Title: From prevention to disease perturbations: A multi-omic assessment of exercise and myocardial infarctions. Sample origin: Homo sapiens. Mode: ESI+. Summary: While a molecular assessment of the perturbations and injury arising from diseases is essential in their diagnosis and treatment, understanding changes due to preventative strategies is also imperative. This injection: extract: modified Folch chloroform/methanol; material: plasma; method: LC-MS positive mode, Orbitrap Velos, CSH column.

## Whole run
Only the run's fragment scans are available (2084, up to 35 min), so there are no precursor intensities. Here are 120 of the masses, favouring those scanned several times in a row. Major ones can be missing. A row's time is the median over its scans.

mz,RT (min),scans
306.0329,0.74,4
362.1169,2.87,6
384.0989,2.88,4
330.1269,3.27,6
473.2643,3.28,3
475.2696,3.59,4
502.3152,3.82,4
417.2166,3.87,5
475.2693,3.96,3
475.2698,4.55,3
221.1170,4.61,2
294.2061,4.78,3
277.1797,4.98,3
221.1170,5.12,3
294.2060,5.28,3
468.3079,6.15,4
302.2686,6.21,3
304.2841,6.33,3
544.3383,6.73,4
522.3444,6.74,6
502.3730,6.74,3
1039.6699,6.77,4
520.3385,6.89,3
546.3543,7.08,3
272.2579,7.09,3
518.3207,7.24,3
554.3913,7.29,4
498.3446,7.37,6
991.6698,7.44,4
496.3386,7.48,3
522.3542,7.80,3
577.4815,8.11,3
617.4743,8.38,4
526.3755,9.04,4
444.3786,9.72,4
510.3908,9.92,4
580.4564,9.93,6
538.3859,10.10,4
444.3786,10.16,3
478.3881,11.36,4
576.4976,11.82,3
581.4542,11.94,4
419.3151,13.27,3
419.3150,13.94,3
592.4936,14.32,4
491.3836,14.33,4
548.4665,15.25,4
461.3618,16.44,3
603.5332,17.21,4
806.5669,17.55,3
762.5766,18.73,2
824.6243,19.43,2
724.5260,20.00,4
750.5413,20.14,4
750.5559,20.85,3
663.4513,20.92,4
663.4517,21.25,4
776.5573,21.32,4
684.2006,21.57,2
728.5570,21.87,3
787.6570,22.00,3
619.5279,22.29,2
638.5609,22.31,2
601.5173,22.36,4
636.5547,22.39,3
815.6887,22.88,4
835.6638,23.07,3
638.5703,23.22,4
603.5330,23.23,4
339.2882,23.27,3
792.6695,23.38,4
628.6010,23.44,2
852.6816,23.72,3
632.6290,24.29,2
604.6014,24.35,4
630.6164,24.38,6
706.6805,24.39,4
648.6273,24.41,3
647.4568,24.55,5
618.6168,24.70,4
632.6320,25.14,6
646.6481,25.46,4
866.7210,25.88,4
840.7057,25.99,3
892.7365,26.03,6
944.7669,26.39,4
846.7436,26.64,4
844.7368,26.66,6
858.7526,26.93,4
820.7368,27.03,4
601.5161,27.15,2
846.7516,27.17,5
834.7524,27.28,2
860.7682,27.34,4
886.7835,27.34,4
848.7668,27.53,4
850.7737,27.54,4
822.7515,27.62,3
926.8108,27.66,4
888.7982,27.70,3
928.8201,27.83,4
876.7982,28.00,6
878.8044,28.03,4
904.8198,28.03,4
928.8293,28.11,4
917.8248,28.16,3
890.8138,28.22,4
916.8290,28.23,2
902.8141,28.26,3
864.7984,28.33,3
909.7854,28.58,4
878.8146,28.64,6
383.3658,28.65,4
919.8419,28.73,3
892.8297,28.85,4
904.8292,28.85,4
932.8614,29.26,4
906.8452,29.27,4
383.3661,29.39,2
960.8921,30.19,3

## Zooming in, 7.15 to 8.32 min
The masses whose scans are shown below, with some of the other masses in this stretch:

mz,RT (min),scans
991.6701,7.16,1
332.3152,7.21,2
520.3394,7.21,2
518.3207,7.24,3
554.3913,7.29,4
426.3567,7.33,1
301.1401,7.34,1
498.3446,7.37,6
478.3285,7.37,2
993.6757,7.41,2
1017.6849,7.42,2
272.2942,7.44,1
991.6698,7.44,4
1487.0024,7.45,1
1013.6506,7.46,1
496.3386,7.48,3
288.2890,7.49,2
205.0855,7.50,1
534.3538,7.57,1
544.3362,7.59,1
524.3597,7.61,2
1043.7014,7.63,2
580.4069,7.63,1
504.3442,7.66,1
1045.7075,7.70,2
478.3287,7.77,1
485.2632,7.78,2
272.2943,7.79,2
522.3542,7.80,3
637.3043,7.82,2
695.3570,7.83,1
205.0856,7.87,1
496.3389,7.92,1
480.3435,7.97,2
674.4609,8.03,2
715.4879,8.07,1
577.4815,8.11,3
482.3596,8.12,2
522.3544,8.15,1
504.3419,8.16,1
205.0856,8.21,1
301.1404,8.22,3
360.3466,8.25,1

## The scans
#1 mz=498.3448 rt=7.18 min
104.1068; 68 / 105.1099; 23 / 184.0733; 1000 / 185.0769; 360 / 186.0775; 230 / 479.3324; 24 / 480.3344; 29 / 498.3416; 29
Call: Tentative composition C24H51NO7P+. The selected precursor is its M+2 isotope peak. (p = 0.83)

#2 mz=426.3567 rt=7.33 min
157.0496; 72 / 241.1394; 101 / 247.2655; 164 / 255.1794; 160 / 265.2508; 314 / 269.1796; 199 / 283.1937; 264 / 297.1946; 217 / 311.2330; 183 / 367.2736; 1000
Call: Composition C25H48NO4+; not identified further. This scan alone may not settle the call.

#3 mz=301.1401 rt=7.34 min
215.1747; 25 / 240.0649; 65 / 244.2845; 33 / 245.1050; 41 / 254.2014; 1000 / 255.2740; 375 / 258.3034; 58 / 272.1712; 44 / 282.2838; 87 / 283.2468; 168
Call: Composition C16H22NaO4+; not identified further. This scan alone may not settle the call. Some main peaks are unassigned, so the spectrum may be mixed.

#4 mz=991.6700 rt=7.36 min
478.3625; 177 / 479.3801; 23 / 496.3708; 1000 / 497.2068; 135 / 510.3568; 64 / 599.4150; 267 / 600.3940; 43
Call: Composition C48H101N2O14P2+; not identified further. This scan alone may not settle the call. (p = 0.96)

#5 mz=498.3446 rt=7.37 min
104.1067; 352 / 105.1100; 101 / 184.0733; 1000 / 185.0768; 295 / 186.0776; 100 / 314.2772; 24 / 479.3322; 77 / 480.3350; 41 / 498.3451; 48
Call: Composition C24H51NO7P+; not identified further. (p = 0.92) Class: Glycerophospholipids. The selected precursor is its M+2 isotope peak.

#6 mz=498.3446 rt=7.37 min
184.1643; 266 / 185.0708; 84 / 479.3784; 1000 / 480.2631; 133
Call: Composition C24H51NO7P+; not identified further. The selected precursor is its M+2 isotope peak.

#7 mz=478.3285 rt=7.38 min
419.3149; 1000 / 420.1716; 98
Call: Tentative composition C24H49NO6P+. (p = 0.54)

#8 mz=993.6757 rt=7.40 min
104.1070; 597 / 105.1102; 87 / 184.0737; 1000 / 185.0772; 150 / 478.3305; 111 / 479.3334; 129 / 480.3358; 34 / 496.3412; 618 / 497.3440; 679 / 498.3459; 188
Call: Tentative composition C48H101N2O14P2+. The selected precursor is its M+2 isotope peak. (p = 0.86)

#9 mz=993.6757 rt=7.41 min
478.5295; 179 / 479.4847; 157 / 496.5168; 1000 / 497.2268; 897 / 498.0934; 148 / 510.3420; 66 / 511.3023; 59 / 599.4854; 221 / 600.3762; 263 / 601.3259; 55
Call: Tentative composition C48H101N2O14P2+. The selected precursor is its M+2 isotope peak.

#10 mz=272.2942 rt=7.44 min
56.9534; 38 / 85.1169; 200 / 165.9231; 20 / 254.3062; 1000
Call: Tentative composition C17H38NO+. Some main peaks are unassigned, so the spectrum may be mixed.

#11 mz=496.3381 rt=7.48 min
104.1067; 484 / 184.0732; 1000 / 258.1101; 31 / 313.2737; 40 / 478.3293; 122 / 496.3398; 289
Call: Lipid: LPC 16:0 (C24H50NO7P, [M+H]+). The spectrum gives chain length, not branching or attachment site.
Peak assignments:
  104.1067: C5H14NO+
  184.0732: C5H15NO4P+
  478.3293: C24H49NO6P+ (loss of H2O)
  496.3398: C24H51NO7P+ precursor

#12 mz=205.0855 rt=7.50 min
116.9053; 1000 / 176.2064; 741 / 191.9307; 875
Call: Tentative composition C12H13O3+.

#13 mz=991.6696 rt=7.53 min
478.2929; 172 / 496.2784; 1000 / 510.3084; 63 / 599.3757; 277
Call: Elutes with scan 11, and the two masses fit one molecule, C24H50NO7P, as [M+H]+ there and [2M+H]+ here. The ion is then C48H101N2O14P2+.
Peak assignments:
  496.2784: C19H48NO9P2+

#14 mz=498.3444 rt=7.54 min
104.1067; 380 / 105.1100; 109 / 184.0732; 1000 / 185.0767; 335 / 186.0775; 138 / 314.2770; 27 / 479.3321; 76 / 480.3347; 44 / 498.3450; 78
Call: Tentative composition C24H51NO7P+. The selected precursor is its M+2 isotope peak. (p = 0.84)

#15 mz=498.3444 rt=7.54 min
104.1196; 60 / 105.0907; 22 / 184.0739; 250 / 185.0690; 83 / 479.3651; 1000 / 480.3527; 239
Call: Tentative composition C24H51NO7P+. The selected precursor is its M+2 isotope peak.

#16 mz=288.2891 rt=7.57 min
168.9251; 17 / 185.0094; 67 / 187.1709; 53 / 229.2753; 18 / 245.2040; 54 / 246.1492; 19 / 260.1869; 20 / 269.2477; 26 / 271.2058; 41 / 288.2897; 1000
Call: Tentative composition C17H38NO2+.

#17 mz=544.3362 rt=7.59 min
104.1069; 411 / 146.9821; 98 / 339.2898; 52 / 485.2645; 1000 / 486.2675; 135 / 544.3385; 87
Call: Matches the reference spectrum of LPC 18:1: C26H52NO7P, ion [M+Na]+.
Peak assignments:
  104.1069: C5H14NO+
  146.9821: C2H5NaO4P+
  339.2898: C21H39O3+
  485.2645: C23H43NaO7P+ (loss of C3H9N)
  544.3385: C26H52NNaO7P+ precursor

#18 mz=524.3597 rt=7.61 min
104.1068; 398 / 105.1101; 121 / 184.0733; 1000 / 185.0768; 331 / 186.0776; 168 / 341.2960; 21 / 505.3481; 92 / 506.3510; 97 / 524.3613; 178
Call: Tentative composition C26H53NO7P+. The selected precursor is its M+2 isotope peak. (p = 0.89)

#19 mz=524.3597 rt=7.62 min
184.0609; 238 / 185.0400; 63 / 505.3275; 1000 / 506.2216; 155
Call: Tentative composition C26H53NO7P+. The selected precursor is its M+2 isotope peak. (p = 0.53)

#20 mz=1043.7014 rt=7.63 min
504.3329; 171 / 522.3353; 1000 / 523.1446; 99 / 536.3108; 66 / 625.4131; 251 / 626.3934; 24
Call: Appears at about the same time as scan 17, and the two masses fit one molecule, C26H52NO7P, as [M+Na]+ there and [2M+H]+ here. That would make the ion C52H105N2O14P2+.

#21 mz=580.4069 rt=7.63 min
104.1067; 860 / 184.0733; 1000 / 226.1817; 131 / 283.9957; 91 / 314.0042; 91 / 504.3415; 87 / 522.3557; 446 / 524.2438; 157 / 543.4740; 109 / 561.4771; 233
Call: Tentative composition C28H59N3O7P+. (p = 0.74).
Peak assignments:
  104.1067: C5H14NO+
  184.0733: C5H15NO4P+
  522.3557: C26H53NO7P+ (loss of C2H6N2)

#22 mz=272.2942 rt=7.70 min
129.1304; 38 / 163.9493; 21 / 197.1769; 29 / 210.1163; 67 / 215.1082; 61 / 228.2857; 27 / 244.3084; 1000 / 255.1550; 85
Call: Composition C17H38NO+; not identified further. This scan alone may not settle the call.

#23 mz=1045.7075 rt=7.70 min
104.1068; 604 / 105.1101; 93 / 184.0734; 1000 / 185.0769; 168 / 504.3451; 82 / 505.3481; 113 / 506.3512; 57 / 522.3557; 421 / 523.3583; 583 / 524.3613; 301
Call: Tentative composition C52H105N2O14P2+. The selected precursor is its M+2 isotope peak. (p = 0.69)

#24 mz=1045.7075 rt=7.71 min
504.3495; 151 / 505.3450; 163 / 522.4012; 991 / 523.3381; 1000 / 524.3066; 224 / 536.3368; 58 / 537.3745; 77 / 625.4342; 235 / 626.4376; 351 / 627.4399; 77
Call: Tentative composition C52H105N2O14P2+. The selected precursor is its M+2 isotope peak.

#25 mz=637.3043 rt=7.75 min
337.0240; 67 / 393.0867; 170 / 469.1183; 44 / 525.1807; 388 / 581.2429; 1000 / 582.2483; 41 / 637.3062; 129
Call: Precursor loses C4H8 to 581.2429. Candidate ion formulas, none certain: C28H46N4NaO11+, score 0.09.

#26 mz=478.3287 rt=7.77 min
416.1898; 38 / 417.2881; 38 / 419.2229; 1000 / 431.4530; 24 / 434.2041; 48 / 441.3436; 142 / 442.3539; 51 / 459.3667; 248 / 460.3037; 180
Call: Tentative composition C24H49NO6P+. Another ion of the same compound would help confirm this. Some main peaks are unassigned, so the spectrum may be mixed.

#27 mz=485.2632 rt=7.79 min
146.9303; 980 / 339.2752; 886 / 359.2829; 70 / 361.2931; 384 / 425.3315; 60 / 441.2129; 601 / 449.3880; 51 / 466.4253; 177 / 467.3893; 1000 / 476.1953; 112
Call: Composition C23H43NaO7P+; not identified further. This scan alone may not settle the call.

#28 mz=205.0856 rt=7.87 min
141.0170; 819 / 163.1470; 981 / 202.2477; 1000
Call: Tentative composition C12H13O3+.

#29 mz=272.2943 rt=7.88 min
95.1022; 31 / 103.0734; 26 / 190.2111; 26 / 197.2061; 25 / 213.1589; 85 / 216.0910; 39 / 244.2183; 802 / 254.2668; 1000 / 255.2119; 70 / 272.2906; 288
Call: Tentative composition C17H38NO+. This scan alone may not settle the call. Some main peaks are unassigned, so the spectrum may be mixed.

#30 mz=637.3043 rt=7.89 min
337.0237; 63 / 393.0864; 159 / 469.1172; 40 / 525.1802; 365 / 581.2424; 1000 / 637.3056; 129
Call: Precursor loses C4H8 to 581.2424. Candidate ion formulas, none certain: C29H49O15+, score 0.87. Top candidate: [M+H]+ of C29H48O15. Assuming C29H49O15+: assigned ions: 581.2424 C25H41O15+, 525.1802 C21H33O15+, 469.1172 C17H25O15+, 393.0864 C11H21O15+.

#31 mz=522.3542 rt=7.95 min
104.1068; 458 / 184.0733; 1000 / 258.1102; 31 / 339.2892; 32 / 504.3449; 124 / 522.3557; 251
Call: Lipid: LPC 18:1 (C26H52NO7P, [M+H]+).
Peak assignments:
  104.1068: C5H14NO+
  184.0733: C5H15NO4P+
  504.3449: C26H51NO6P+ (loss of H2O)
  522.3557: C26H53NO7P+ precursor

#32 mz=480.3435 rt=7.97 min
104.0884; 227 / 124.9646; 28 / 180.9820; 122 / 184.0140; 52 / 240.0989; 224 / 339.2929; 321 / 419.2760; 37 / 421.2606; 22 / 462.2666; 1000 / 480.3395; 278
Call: Tentative composition C24H51NO6P+. This scan alone may not settle the call. Some main peaks are unassigned, so the spectrum may be mixed.

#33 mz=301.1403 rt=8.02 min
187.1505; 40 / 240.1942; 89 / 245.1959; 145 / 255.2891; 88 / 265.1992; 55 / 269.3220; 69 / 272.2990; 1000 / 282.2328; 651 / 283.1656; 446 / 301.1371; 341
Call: Composition C16H22NaO4+; not identified further. Another ion of the same compound would help confirm this. Some main peaks are unassigned, so the spectrum may be mixed.

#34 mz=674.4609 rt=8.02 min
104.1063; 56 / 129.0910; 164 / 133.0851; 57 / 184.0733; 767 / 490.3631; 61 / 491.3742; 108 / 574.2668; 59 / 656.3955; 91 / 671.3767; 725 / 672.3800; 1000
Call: Fragments with one fitting formula: 129.0910 C7H13O2+, 104.1063 C5H14NO+.

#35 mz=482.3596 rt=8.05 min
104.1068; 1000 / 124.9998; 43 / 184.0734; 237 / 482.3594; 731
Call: Probably LPC O-16:0, C24H52NO6P, as [M+H]+. (p = 0.84).
Peak assignments:
  104.1068: C5H14NO+
  124.9998: C2H6O4P+
  184.0734: C5H15NO4P+
  482.3594: C24H53NO6P+ precursor

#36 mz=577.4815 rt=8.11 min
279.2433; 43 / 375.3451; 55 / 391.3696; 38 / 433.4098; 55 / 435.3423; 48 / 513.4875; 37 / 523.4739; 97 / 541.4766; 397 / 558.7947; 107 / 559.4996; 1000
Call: Composition C36H65O5+; not identified further. This scan alone may not settle the call. Some main peaks are unassigned, so the spectrum may be mixed.

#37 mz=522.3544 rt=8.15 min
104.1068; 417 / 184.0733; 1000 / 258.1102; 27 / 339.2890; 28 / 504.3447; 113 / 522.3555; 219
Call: lysophosphatidylcholine; LPC 18:1; C26H52NO7P; [M+H]+.
Peak assignments:
  104.1068: C5H14NO+
  184.0733: C5H15NO4P+
  504.3447: C26H51NO6P+ (loss of H2O)
  522.3555: C26H53NO7P+ precursor

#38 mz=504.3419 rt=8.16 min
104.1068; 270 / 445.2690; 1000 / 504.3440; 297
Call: Elutes with scan 35, and the two masses fit one molecule, C24H52NO6P, as [M+H]+ there and [M+Na]+ here. Tentatively the lipid LPC O-16:0 (C24H52NO6P, [M+Na]+). (p = 0.63).
Peak assignments:
  104.1068: C5H14NO+
  445.2690: C21H43NaO6P+ (loss of C3H9N)
  504.3440: C24H52NNaO6P+ precursor

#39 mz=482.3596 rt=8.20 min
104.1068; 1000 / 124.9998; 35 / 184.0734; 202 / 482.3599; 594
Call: Probably LPC O-16:0, C24H52NO6P, as [M+H]+. (p = 0.84).
Peak assignments:
  104.1068: C5H14NO+
  184.0734: C5H15NO4P+
  482.3599: C24H53NO6P+ precursor

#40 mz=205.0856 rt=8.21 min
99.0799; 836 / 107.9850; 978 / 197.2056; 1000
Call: Composition C12H13O3+; not identified further. This scan alone may not settle the call.

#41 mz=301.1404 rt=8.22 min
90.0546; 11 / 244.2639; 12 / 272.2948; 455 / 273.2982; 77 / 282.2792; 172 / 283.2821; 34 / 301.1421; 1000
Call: Tentative composition C16H22NaO4+. Another ion of the same compound would help confirm this.

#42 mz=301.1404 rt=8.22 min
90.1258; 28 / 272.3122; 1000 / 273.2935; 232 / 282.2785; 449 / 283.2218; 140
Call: Tentative composition C16H22NaO4+. Another ion of the same compound would help confirm this. Some main peaks are unassigned, so the spectrum may be mixed.

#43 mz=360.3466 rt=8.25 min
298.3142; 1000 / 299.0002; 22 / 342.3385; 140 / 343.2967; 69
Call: Tentative composition C21H46NO3+.

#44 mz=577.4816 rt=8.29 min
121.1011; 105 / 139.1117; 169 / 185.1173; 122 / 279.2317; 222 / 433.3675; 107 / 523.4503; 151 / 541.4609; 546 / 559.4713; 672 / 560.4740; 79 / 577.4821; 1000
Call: Composition C36H65O5+; not identified further. (p = 0.99).
Peak assignments:
  121.1011: C9H13+
  139.1117: C9H15O+
  185.1173: C10H17O3+
  279.2317: C18H31O2+
  433.3675: C28H49O3+ (loss of C8H16O2)
  523.4503: C36H59O2+ (loss of 3 H2O)
  541.4609: C36H61O3+ (loss of 2 H2O)
  559.4713: C36H63O4+ (loss of H2O)
  577.4821: C36H65O5+ precursor

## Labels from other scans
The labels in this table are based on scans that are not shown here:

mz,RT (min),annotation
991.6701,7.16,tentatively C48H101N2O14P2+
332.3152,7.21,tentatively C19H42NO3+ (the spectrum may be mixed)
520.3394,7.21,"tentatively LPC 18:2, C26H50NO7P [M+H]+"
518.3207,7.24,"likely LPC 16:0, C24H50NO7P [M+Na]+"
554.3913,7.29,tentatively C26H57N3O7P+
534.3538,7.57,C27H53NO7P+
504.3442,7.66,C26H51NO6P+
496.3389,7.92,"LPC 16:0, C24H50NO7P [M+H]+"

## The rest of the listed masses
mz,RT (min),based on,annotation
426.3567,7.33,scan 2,probably C25H48NO4+
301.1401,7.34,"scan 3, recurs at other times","probably C16H22NaO4+ (the spectrum may be mixed) (perhaps background, or a peak's tail)"
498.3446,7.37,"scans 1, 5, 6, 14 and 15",perhaps an isotope peak of C24H51NO7P+
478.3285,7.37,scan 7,tentatively C24H49NO6P+
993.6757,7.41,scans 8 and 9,perhaps an isotope peak of C48H101N2O14P2+
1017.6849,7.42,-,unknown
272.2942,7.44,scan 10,tentatively C17H38NO+ (the spectrum may be mixed)
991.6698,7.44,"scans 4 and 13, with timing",probably [2M+H]+ of the molecule that gives 496.3386 (LPC 16:0)
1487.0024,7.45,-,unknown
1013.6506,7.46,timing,probably [2M+Na]+ of the molecule that gives 496.3386 (LPC 16:0)
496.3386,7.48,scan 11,"LPC 16:0, C24H50NO7P [M+H]+"
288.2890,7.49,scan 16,tentatively C17H38NO2+
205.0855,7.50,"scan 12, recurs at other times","tentatively C12H13O3+ (perhaps background, or a peak's tail)"
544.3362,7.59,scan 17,"putatively LPC 18:1, C26H52NO7P [M+Na]+"
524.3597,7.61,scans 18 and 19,perhaps an isotope peak of C26H53NO7P+
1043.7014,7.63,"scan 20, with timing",probably [2M+H]+ of the molecule that gives 544.3362 (putatively LPC 18:1)
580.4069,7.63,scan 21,tentatively C28H59N3O7P+
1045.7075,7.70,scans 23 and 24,perhaps an isotope peak of C52H105N2O14P2+
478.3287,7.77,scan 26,tentatively C24H49NO6P+ (the spectrum may be mixed)
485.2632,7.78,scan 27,probably C23H43NaO7P+
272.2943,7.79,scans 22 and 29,probably C17H38NO+
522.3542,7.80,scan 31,"LPC 18:1, C26H52NO7P [M+H]+"
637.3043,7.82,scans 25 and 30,unknown
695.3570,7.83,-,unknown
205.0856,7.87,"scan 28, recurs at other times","tentatively C12H13O3+ (perhaps background, or a peak's tail)"
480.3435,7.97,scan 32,tentatively C24H51NO6P+ (the spectrum may be mixed)
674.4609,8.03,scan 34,unknown
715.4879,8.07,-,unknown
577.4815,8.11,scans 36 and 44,probably C36H65O5+ (the spectrum may be mixed)
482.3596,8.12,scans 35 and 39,"likely LPC O-16:0, C24H52NO6P [M+H]+"
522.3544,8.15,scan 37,"LPC 18:1, C26H52NO7P [M+H]+"
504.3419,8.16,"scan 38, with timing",probably [M+Na]+ of the molecule that gives 482.3596 (likely LPC O-16:0)
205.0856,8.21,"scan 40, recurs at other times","probably C12H13O3+ (perhaps background, or a peak's tail)"
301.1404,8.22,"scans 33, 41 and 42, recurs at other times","probably C16H22NaO4+ (the spectrum may be mixed) (perhaps background, or a peak's tail)"
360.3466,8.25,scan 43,tentatively C21H46NO3+

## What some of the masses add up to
- At 7.48 min, 3 masses probably come from one molecule, LPC 16:0 (C24H50NO7P): 496.3386 [M+H]+, 991.6698 [2M+H]+ and 1013.6506 [2M+Na]+.
- At 7.59 min, 2 masses probably come from one molecule, putatively LPC 18:1 (C26H52NO7P): 544.3362 [M+Na]+ and 1043.7014 [2M+H]+.
- At 8.12 min, 2 masses probably come from one molecule, likely LPC O-16:0 (C24H52NO6P): 482.3596 [M+H]+ and 504.3419 [M+Na]+.